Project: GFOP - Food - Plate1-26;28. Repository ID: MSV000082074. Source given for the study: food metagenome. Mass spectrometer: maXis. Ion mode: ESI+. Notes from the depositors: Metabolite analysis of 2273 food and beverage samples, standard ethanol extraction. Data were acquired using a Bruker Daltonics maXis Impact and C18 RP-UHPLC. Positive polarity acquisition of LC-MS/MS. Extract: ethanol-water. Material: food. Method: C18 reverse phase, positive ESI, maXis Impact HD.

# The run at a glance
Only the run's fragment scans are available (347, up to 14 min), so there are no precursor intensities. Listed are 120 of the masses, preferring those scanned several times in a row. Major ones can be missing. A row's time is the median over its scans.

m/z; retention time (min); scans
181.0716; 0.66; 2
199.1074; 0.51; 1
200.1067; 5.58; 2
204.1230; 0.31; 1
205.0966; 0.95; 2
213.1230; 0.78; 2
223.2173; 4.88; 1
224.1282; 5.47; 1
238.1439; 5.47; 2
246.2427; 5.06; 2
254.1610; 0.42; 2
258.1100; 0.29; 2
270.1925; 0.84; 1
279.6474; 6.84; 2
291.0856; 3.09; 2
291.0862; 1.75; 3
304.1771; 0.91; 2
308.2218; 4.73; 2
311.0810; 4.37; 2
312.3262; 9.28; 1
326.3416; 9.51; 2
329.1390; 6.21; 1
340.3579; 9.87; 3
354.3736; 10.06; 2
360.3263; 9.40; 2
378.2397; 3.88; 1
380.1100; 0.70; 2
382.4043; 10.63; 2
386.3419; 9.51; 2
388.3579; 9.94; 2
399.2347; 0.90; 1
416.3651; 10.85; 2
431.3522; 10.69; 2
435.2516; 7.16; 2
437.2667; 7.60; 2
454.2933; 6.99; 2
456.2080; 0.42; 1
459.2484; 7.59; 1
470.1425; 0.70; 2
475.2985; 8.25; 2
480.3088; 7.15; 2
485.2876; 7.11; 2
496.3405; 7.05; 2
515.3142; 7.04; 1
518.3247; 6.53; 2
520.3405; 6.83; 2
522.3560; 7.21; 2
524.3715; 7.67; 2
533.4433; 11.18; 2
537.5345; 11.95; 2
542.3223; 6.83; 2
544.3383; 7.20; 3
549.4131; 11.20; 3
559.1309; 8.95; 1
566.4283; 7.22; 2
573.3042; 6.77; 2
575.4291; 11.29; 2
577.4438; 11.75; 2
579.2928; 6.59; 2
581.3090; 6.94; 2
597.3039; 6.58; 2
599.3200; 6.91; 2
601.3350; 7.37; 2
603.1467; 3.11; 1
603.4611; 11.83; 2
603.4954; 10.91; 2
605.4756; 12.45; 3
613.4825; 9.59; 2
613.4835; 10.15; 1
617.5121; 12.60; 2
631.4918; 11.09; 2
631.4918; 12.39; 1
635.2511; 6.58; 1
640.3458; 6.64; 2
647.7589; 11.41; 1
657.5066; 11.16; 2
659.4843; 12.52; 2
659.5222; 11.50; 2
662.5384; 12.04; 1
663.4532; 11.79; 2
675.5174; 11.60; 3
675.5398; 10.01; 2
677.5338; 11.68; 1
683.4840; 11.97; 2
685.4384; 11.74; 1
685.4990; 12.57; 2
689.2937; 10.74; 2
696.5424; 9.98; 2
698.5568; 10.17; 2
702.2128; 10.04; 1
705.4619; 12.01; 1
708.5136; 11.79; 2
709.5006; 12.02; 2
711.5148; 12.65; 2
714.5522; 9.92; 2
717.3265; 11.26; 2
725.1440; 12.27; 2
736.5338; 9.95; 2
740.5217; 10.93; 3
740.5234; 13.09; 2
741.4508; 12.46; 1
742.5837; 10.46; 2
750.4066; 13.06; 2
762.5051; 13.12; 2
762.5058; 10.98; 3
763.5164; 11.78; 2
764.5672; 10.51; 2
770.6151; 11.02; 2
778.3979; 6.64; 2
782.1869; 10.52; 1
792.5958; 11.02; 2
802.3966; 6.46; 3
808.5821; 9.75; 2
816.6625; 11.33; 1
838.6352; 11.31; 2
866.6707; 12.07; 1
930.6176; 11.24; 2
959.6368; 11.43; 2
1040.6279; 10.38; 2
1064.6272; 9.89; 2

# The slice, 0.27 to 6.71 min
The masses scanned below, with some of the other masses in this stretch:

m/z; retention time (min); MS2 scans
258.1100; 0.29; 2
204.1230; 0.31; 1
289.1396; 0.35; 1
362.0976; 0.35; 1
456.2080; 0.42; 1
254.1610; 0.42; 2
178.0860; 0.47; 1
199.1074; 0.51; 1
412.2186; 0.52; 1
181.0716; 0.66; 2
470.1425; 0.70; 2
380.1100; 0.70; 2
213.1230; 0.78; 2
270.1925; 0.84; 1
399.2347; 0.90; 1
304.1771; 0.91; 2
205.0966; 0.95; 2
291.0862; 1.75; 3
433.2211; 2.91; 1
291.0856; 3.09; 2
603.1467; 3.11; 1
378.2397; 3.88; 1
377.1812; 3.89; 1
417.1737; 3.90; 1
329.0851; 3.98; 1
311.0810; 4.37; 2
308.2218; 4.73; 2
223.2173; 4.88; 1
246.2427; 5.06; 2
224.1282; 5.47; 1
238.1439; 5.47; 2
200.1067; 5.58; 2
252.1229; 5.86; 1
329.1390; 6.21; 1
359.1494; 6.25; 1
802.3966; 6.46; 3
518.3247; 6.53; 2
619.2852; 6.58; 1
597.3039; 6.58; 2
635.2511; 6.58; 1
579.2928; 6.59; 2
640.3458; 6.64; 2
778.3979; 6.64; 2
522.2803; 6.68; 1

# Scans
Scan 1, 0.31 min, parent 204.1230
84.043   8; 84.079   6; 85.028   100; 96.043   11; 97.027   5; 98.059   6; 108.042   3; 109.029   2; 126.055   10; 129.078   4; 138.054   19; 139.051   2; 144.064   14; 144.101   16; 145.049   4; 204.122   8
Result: C9H18NO4, seen as [M]+; assigned to Acetylcarnitine, CC(=O)OC(CC(=O)O)C[N+](C)(C)C. (p = 0.93).
Assigned peaks: 85.028: C4H5O2+ acylcarnitine marker | 96.043: C5H6NO+ | 97.027: C5H5O2+ | 98.059: C5H8NO+ | 126.055: C6H8NO2+ | 138.054: C7H8NO2+ | 144.064: C6H10NO3+ (C3H8O lost) | 144.101: C7H14NO2+ (C2H4O2 lost) | 145.049: C6H9O4+ (*CC(CC(=O)O)OC(C)=O) | 204.122: C9H18NO4+ precursor
Structure candidates for C9H18NO4 [M]+, most likely first: Acetylcarnitine, CC(=O)OC(CC(=O)O)C[N+](C)(C)C (0.93) | other (0.07)

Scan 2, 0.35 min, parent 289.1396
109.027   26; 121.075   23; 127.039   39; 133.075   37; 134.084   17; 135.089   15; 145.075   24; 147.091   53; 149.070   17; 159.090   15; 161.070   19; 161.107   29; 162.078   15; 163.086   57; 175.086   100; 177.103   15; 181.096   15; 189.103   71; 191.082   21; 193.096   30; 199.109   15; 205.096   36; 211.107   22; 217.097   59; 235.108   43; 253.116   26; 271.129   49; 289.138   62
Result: Likely formula C12H20N2O6 ([M+H]+, ion C12H21N2O6+). (p = 1.00). Likely class: Diazines.
Assigned peaks: 109.027: C6H5O2+ | 121.075: C7H9N2+ | 127.039: C6H7O3+ | 133.075: C8H9N2+ | 134.084: C8H10N2+• | 145.075: C9H9N2+ | 147.091: C9H11N2+ | 149.070: C8H9N2O+ | 159.090: C10H11N2+ | 161.070: C9H9N2O+ | 161.107: C10H13N2+ | 162.078: C9H10N2O+• | 163.086: C9H11N2O+ | 175.086: C10H11N2O+ | 181.096: C9H13N2O2+ | 191.082: C10H11N2O2+ | 193.096: C10H13N2O2+ | 205.096: C11H13N2O2+ | 211.107: C10H15N2O3+ (C2H6O3 lost) | 217.097: C12H13N2O2+ | 235.108: C12H15N2O3+ (3 H2O lost) | 253.116: C12H17N2O4+ (2 H2O lost) | 271.129: C12H19N2O5+ (H2O lost) | 289.138: C12H21N2O6+ precursor
Structure candidates for C12H20N2O6 [M+H]+, most likely first: 4-[6-(2,3,4-trihydroxybutyl)pyrazin-2-yl]butane-1,2,3-triol, OCC(O)C(O)Cc1cncc(CC(O)C(O)CO)n1 (0.09) | 4-[5-(2,3,4-trihydroxybutyl)pyrazin-2-yl]butane-1,2,3-triol, OCC(O)C(O)Cc1cnc(CC(O)C(O)CO)cn1 (in silico) (0.06) | other (0.85)

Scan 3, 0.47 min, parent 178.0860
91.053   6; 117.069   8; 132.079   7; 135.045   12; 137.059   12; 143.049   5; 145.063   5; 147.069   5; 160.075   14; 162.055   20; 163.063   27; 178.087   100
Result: Ion formula C10H12NO2+; adduct and structure open. (p = 1.00).
Assigned peaks: 91.053: C7H7+ (C3H5NO2 lost) | 117.069: C9H9+ (CH3NO2 lost) | 137.059: C8H9O2+ (C2H3N lost) | 143.049: C10H7O+ (H2O + NH3 lost) | 160.075: C10H10NO+ (H2O lost) | 162.055: C9H8NO2+ (CH4 lost) | 163.063: C9H9NO2+• | 178.087: C10H12NO2+ precursor

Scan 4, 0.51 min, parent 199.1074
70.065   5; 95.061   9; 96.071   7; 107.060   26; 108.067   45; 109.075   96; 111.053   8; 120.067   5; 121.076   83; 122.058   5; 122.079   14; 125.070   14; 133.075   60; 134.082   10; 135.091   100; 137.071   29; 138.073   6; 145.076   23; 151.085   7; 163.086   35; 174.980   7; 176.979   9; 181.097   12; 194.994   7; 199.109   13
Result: Likely formula C9H14N2O3 ([M+H]+, ion C9H15N2O3+). (p = 0.99). Likely class: Diazines.
Assigned peaks: 70.065: C4H8N+ | 107.060: C6H7N2+ (C3H8O3 lost) | 109.075: C6H9N2+ (C3H6O3 lost) | 121.076: C7H9N2+ (C2H6O3 lost) | 125.070: C6H9N2O+ (C3H6O2 lost) | 133.075: C8H9N2+ | 135.091: C8H11N2+ (CH2O2 + H2O lost) | 137.071: C7H9N2O+ (C2H6O2 lost) | 145.076: C9H9N2+ (3 H2O lost) | 151.085: C8H11N2O+ (CH4O2 lost) | 163.086: C9H11N2O+ (2 H2O lost) | 199.109: C9H15N2O3+ precursor
Structure candidates for C9H14N2O3 [M+H]+, most likely first: 2-Methyl-3-(2',3',4'-trihydroxybutyl)pyrazine, Cc1nccnc1CC(O)C(O)CO (0.36) | 4-(6-methylpyrazin-2-yl)butane-1,2,3-triol, Cc1cncc(CC(O)C(O)CO)n1 (0.17) | other (0.47)

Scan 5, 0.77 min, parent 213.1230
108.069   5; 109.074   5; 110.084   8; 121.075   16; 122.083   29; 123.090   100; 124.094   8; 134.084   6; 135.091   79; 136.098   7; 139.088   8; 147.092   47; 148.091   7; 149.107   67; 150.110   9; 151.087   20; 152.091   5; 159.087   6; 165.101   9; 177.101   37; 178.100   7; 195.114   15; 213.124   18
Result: Likely formula C10H16N2O3 ([M+H]+, ion C10H17N2O3+). (p = 0.99).
Assigned peaks: 121.075: C7H9N2+ (C3H8O3 lost) | 122.083: C7H10N2+• | 123.090: C7H11N2+ (C3H6O3 lost) | 135.091: C8H11N2+ (C2H6O3 lost) | 149.107: C9H13N2+ (CH2O2 + H2O lost) | 151.087: C8H11N2O+ (C2H6O2 lost) | 165.101: C9H13N2O+ (CH4O2 lost) | 177.101: C10H13N2O+ (2 H2O lost) | 213.124: C10H17N2O3+ precursor
Structure candidates for C10H16N2O3 [M+H]+, most likely first: 4-(5,6-dimethylpyrazin-2-yl)butane-1,2,3-triol, Cc1ncc(CC(O)C(O)CO)nc1C (0.13) | Cc1cnc(C)c(CC(O)C(O)CO)n1 (in silico) (0.06) | Cc1cnc(CC(O)C(O)CO)c(C)n1 (in silico) (0.03) | other (0.78)

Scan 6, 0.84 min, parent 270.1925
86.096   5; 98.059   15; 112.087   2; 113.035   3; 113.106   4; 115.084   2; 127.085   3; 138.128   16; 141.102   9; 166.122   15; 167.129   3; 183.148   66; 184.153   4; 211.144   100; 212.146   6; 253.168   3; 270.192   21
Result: Likely formula C12H23N5O2 ([M+H]+, ion C12H24N5O2+). (p = 0.97). Likely class: Carboxylic acids and derivatives.
Assigned peaks: 86.096: C5H12N+ | 98.059: C5H8NO+ | 138.128: C9H16N+ | 141.102: C7H13N2O+ | 166.122: C10H16NO+ | 183.148: C10H19N2O+ (C2H5N3O lost) | 211.144: C11H19N2O2+ (CH5N3 lost) | 270.192: C12H24N5O2+ precursor
Structure candidates for C12H23N5O2 [M+H]+, most likely first: cyclo(L-Leu-Arg), CC(C)CC1NC(=O)C(CCCNC(=N)N)NC1=O (0.44) | CCC(C)C1NC(=O)C(CCCNC(=N)N)NC1=O (in silico) (0.07) | other (0.49)

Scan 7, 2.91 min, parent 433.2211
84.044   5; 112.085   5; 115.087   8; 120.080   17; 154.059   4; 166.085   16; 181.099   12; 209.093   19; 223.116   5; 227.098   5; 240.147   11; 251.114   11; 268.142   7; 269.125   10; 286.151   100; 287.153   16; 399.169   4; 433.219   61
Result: Likely formula C20H28N6O5 ([M+H]+, ion C20H29N6O5+). (p = 0.97).
Assigned peaks: 84.044: C4H6NO+ | 115.087: C5H11N2O+ | 120.080: C8H10N+ | 166.085: C9H12NO2+ | 240.147: C12H20N2O3+• | 251.114: C11H15N4O3+ | 268.142: C16H18N3O+ | 286.151: C11H20N5O4+ | 433.219: C20H29N6O5+ precursor
Structure candidates, most likely first: N=C(N)NCCCC(NC(=O)C1CCC(=O)N1)C(=O)NC(Cc1ccccc1)C(=O)O as [M+H]+ (in silico) (0.14) | Glu-Arg-Phe, NC(N)=NCCCC(NC(=O)C(N)CCC(=O)O)C(=O)NC(Cc1ccccc1)C(=O)O as [M+H-H2O]+ (0.04) | other (0.82)

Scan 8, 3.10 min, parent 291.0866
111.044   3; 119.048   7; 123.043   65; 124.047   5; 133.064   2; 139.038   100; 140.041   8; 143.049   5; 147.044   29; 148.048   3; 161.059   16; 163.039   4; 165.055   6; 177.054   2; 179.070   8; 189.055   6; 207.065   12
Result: Level 2: epicatechin | C15H14O6 | [M+H]+ | c1(O)cc(C2Oc3cc(O)cc(O)c3CC2O)ccc1O Alternative with the same formula: 3`,4,4`,5,7-Pentahydroxyflavan (Oc1cc(O)c2c(c1)OC(c1ccc(O)c(O)c1)CC2O).
Assigned peaks: 111.044: C6H7O2+ | 119.048: C8H7O+ | 123.043: C7H7O2+ | 133.064: C9H9O+ | 139.038: C7H7O3+ | 143.049: C10H7O+ | 147.044: C9H7O2+ | 161.059: C10H9O2+ | 163.039: C9H7O3+ | 165.055: C9H9O3+ | 177.054: C10H9O3+ | 179.070: C10H11O3+ | 189.055: C11H9O3+ | 207.065: C11H11O4+ (C4H4O2 lost)

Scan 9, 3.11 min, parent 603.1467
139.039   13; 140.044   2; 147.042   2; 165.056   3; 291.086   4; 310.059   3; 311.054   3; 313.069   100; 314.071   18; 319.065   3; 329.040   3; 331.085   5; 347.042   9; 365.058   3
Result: Comes out with scan 8, and together they fit one molecule, C15H14O6, as [M+H]+ there and [2M+Na]+ here. The ion is then C30H28NaO12+.
Assigned peaks: 139.039: C7H7O3+ | 291.086: C15H15O6+ | 313.069: C17H13O6+ | 331.085: C10H19O12+

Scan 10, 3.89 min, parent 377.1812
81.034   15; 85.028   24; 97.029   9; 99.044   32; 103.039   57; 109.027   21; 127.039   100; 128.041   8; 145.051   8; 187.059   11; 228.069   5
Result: Ion formula C17H29O9+; adduct and structure open. (p = 0.93).
Assigned peaks: 81.034: C5H5O+ | 85.028: C4H5O2+ | 97.029: C5H5O2+ | 99.044: C5H7O2+ | 103.039: C4H7O3+ | 109.027: C6H5O2+ | 127.039: C6H7O3+ | 187.059: C8H11O5+
Structure candidates for C17H30O10 [M+H-H2O]+, most likely first: CCCC(C)OC1OC(COC(=O)CC(C)(O)CC(=O)O)C(O)C(O)C1O (0.11) | other (0.89)

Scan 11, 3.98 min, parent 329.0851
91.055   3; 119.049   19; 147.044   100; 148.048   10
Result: Ion formula C12H18NaO9+; adduct and structure open. This ion alone may not settle the call. (p = 0.92).
Assigned peaks: 119.049: C8H7O+ | 147.044: C9H7O2+

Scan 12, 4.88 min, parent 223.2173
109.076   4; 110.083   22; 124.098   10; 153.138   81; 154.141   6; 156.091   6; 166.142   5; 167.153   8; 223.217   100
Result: Likely formula C14H26N2 ([M+H]+, ion C14H27N2+). (p = 0.90).
Assigned peaks: 109.076: C6H9N2+ | 153.138: C9H17N2+ (C5H10 lost) | 167.153: C10H19N2+ (C4H8 lost) | 223.217: C14H27N2+ precursor

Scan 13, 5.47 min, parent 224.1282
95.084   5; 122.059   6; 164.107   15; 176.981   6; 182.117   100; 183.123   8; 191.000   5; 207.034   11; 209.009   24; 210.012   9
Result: Ion formula C12H18NO3+; adduct and structure open. (p = 0.98).
Assigned peaks: 122.059: C7H8NO+ | 164.107: C10H14NO+ (C2H4O2 lost) | 182.117: C10H16NO2+ (C2H2O lost)

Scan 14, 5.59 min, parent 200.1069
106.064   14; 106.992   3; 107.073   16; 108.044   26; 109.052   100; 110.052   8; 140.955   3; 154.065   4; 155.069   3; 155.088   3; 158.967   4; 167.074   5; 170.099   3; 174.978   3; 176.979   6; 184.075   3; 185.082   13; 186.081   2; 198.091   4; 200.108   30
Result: Likely formula C13H13NO ([M+H]+, ion C13H14NO+). (p = 0.98).
Assigned peaks: 107.073: C7H9N+• | 108.044: C6H6NO+ (C7H8 lost) | 109.052: C6H7NO+• | 154.065: C11H8N+ (C2H6O lost) | 185.082: C12H11NO+• | 200.108: C13H14NO+ precursor

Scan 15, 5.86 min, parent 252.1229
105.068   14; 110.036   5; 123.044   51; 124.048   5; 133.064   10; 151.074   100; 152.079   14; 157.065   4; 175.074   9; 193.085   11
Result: Ion formula C13H18NO4+; adduct and structure open. (p = 1.00).
Assigned peaks: 123.044: C7H7O2+ | 133.064: C9H9O+ | 151.074: C9H11O2+ | 175.074: C11H11O2+ (C2H7NO2 lost) | 193.085: C11H13O3+ (C2H5NO lost)
Structure candidates for C13H14O4 [M+NH4]+, most likely first: 4-Allyl-1,2-diacetoxybenzene, C=CCc1ccc(OC(C)=O)c(OC(C)=O)c1 (0.35) | (2-acetyloxy-3-prop-2-enylphenyl) acetate, C=CCc1cccc(OC(C)=O)c1OC(C)=O (0.05) | other (0.60)

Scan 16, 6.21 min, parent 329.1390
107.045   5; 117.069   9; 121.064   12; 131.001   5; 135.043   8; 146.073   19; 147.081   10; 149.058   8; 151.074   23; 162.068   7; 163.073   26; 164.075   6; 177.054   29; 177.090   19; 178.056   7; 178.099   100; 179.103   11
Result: Ion formula C19H21O5+; adduct and structure open. (p = 0.99).
Assigned peaks: 117.069: C9H9+ | 121.064: C8H9O+ | 135.043: C8H7O2+ | 146.073: C10H10O+• | 151.074: C9H11O2+ | 177.054: C10H9O3+ | 177.090: C11H13O2+ | 178.099: C11H14O2+•
Structure candidates, most likely first: Kadsurenin M, COc1ccc(C2Oc3c(OC)cc(C=O)cc3C2C)cc1OC as [M+H]+ (0.05) | COc1ccc(C2Oc3cc(C(C)=O)ccc3OC2C)cc1OC as [M+H]+ (in silico) (0.04) | COc1ccc(C(O)C(C)Oc2ccc(C=O)cc2OC)cc1OC as [M+H-H2O]+ (in silico) (0.03) | other (0.88)

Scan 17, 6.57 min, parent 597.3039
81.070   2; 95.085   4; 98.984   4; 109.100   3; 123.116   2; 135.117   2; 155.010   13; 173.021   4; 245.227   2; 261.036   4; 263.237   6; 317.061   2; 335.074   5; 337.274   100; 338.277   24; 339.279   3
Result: Tentatively the lipid LPI 18:2 (C27H49O12P, [M+H]+). (p = 0.67).
Assigned peaks: 98.984: H4O4P+ | 155.010: C3H8O5P+ | 261.036: C6H14O9P+ | 263.237: C18H31O+ | 337.274: C21H37O3+

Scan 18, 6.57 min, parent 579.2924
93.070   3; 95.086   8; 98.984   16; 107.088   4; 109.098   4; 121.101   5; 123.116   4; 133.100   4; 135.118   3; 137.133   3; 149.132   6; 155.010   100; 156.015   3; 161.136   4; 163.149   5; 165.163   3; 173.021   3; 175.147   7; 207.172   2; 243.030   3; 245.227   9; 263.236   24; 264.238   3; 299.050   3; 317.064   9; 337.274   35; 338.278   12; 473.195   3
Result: Appears at about the same time as scan 17, and the two masses fit one molecule, C27H49O12P, as [M+H]+ there and [M+H-H2O]+ here. The ion is then C27H48O11P+.
Assigned peaks: 95.086: C7H11+ | 98.984: H4O4P+ | 121.101: C9H13+ | 123.116: C9H15+ | 133.100: C10H13+ | 149.132: C11H17+ | 155.010: C3H8O5P+ | 175.147: C13H19+ | 245.227: C18H29+ | 263.236: C18H31O+ | 317.064: C16H13O7+ | 337.274: C21H37O3+

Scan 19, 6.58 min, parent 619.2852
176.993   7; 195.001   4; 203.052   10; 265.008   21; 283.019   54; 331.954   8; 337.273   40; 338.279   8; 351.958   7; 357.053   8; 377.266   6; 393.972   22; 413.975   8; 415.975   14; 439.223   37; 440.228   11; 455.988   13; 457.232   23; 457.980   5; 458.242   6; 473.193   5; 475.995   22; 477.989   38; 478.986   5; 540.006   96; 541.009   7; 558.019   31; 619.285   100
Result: Appears at about the same time as scan 17, and the two masses fit one molecule, C27H49O12P, as [M+H]+ there and [M+Na]+ here. So this ion is probably C27H49NaO12P+.

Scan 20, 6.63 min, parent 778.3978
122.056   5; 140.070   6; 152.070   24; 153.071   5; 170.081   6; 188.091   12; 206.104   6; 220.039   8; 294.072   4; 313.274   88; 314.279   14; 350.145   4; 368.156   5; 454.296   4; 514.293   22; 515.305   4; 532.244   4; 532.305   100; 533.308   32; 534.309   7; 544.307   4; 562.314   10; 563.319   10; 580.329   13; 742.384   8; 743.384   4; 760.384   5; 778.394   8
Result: Low-mass fragments fit 170.081 C8H12NO3+, 152.070 C8H10NO2+, 140.070 C7H10NO2+. No formula scored well. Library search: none.

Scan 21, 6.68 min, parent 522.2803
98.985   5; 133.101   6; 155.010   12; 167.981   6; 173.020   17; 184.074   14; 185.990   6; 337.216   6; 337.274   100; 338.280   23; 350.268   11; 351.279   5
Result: Tentatively the lipid LPS 18:2 (C24H44NO9P, [M+H]+). (p = 0.62).
Assigned peaks: 133.101: C10H13+ | 155.010: C3H8O5P+ | 173.020: C3H10O6P+ | 337.216: C23H29O2+ | 337.274: C21H37O3+ | 350.268: C21H36NO3+

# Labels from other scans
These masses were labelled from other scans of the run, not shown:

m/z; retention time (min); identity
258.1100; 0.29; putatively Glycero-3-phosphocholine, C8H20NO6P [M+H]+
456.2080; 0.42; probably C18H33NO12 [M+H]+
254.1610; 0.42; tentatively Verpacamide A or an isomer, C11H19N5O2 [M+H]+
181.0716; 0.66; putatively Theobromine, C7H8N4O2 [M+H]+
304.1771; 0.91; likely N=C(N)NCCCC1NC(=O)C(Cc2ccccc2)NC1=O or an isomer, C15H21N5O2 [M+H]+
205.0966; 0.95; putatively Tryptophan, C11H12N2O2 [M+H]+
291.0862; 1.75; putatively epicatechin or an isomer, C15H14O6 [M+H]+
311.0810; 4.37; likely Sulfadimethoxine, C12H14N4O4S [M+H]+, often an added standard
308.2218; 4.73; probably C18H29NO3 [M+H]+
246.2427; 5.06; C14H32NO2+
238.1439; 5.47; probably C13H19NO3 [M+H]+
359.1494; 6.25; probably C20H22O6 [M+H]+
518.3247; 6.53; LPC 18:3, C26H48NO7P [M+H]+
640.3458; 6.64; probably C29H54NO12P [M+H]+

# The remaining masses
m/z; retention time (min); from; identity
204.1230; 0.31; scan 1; Acetylcarnitine, C9H18NO4 [M]+
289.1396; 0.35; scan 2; probably C12H20N2O6 [M+H]+
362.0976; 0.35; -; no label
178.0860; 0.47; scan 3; C10H12NO2+
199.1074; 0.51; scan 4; probably C9H14N2O3 [M+H]+
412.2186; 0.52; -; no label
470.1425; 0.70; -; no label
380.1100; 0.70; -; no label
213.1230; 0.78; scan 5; probably C10H16N2O3 [M+H]+
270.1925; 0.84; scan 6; probably C12H23N5O2 [M+H]+
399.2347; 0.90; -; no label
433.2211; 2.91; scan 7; probably C20H28N6O5 [M+H]+
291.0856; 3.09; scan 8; putatively epicatechin or an isomer, C15H14O6 [M+H]+
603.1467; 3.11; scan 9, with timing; probably [2M+Na]+ of the molecule that gives 291.0856 (putatively epicatechin or an isomer)
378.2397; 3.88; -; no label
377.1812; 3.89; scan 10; C17H29O9+
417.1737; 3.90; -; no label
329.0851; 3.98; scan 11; probably C12H18NaO9+
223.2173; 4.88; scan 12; probably C14H26N2 [M+H]+
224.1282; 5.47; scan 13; C12H18NO3+
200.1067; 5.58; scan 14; probably C13H13NO [M+H]+
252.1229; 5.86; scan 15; C13H18NO4+
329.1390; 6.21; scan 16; C19H21O5+
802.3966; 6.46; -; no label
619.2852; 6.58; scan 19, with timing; probably [M+Na]+ of the molecule that gives 597.3039 (tentatively LPI 18:2)
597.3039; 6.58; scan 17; tentatively LPI 18:2, C27H49O12P [M+H]+
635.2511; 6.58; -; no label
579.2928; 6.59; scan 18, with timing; probably [M+H-H2O]+ of the molecule that gives 597.3039 (tentatively LPI 18:2)
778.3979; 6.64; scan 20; no label
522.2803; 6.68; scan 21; tentatively LPS 18:2, C24H44NO9P [M+H]+

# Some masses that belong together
- At 3.09 min, 2 masses probably come from one molecule, putatively epicatechin or an isomer (C15H14O6): 291.0856 [M+H]+ and 603.1467 [2M+Na]+.
- At 6.58 min, 3 masses probably come from one molecule, tentatively LPI 18:2 (C27H49O12P): 597.3039 [M+H]+, 619.2852 [M+Na]+ and 579.2928 [M+H-H2O]+.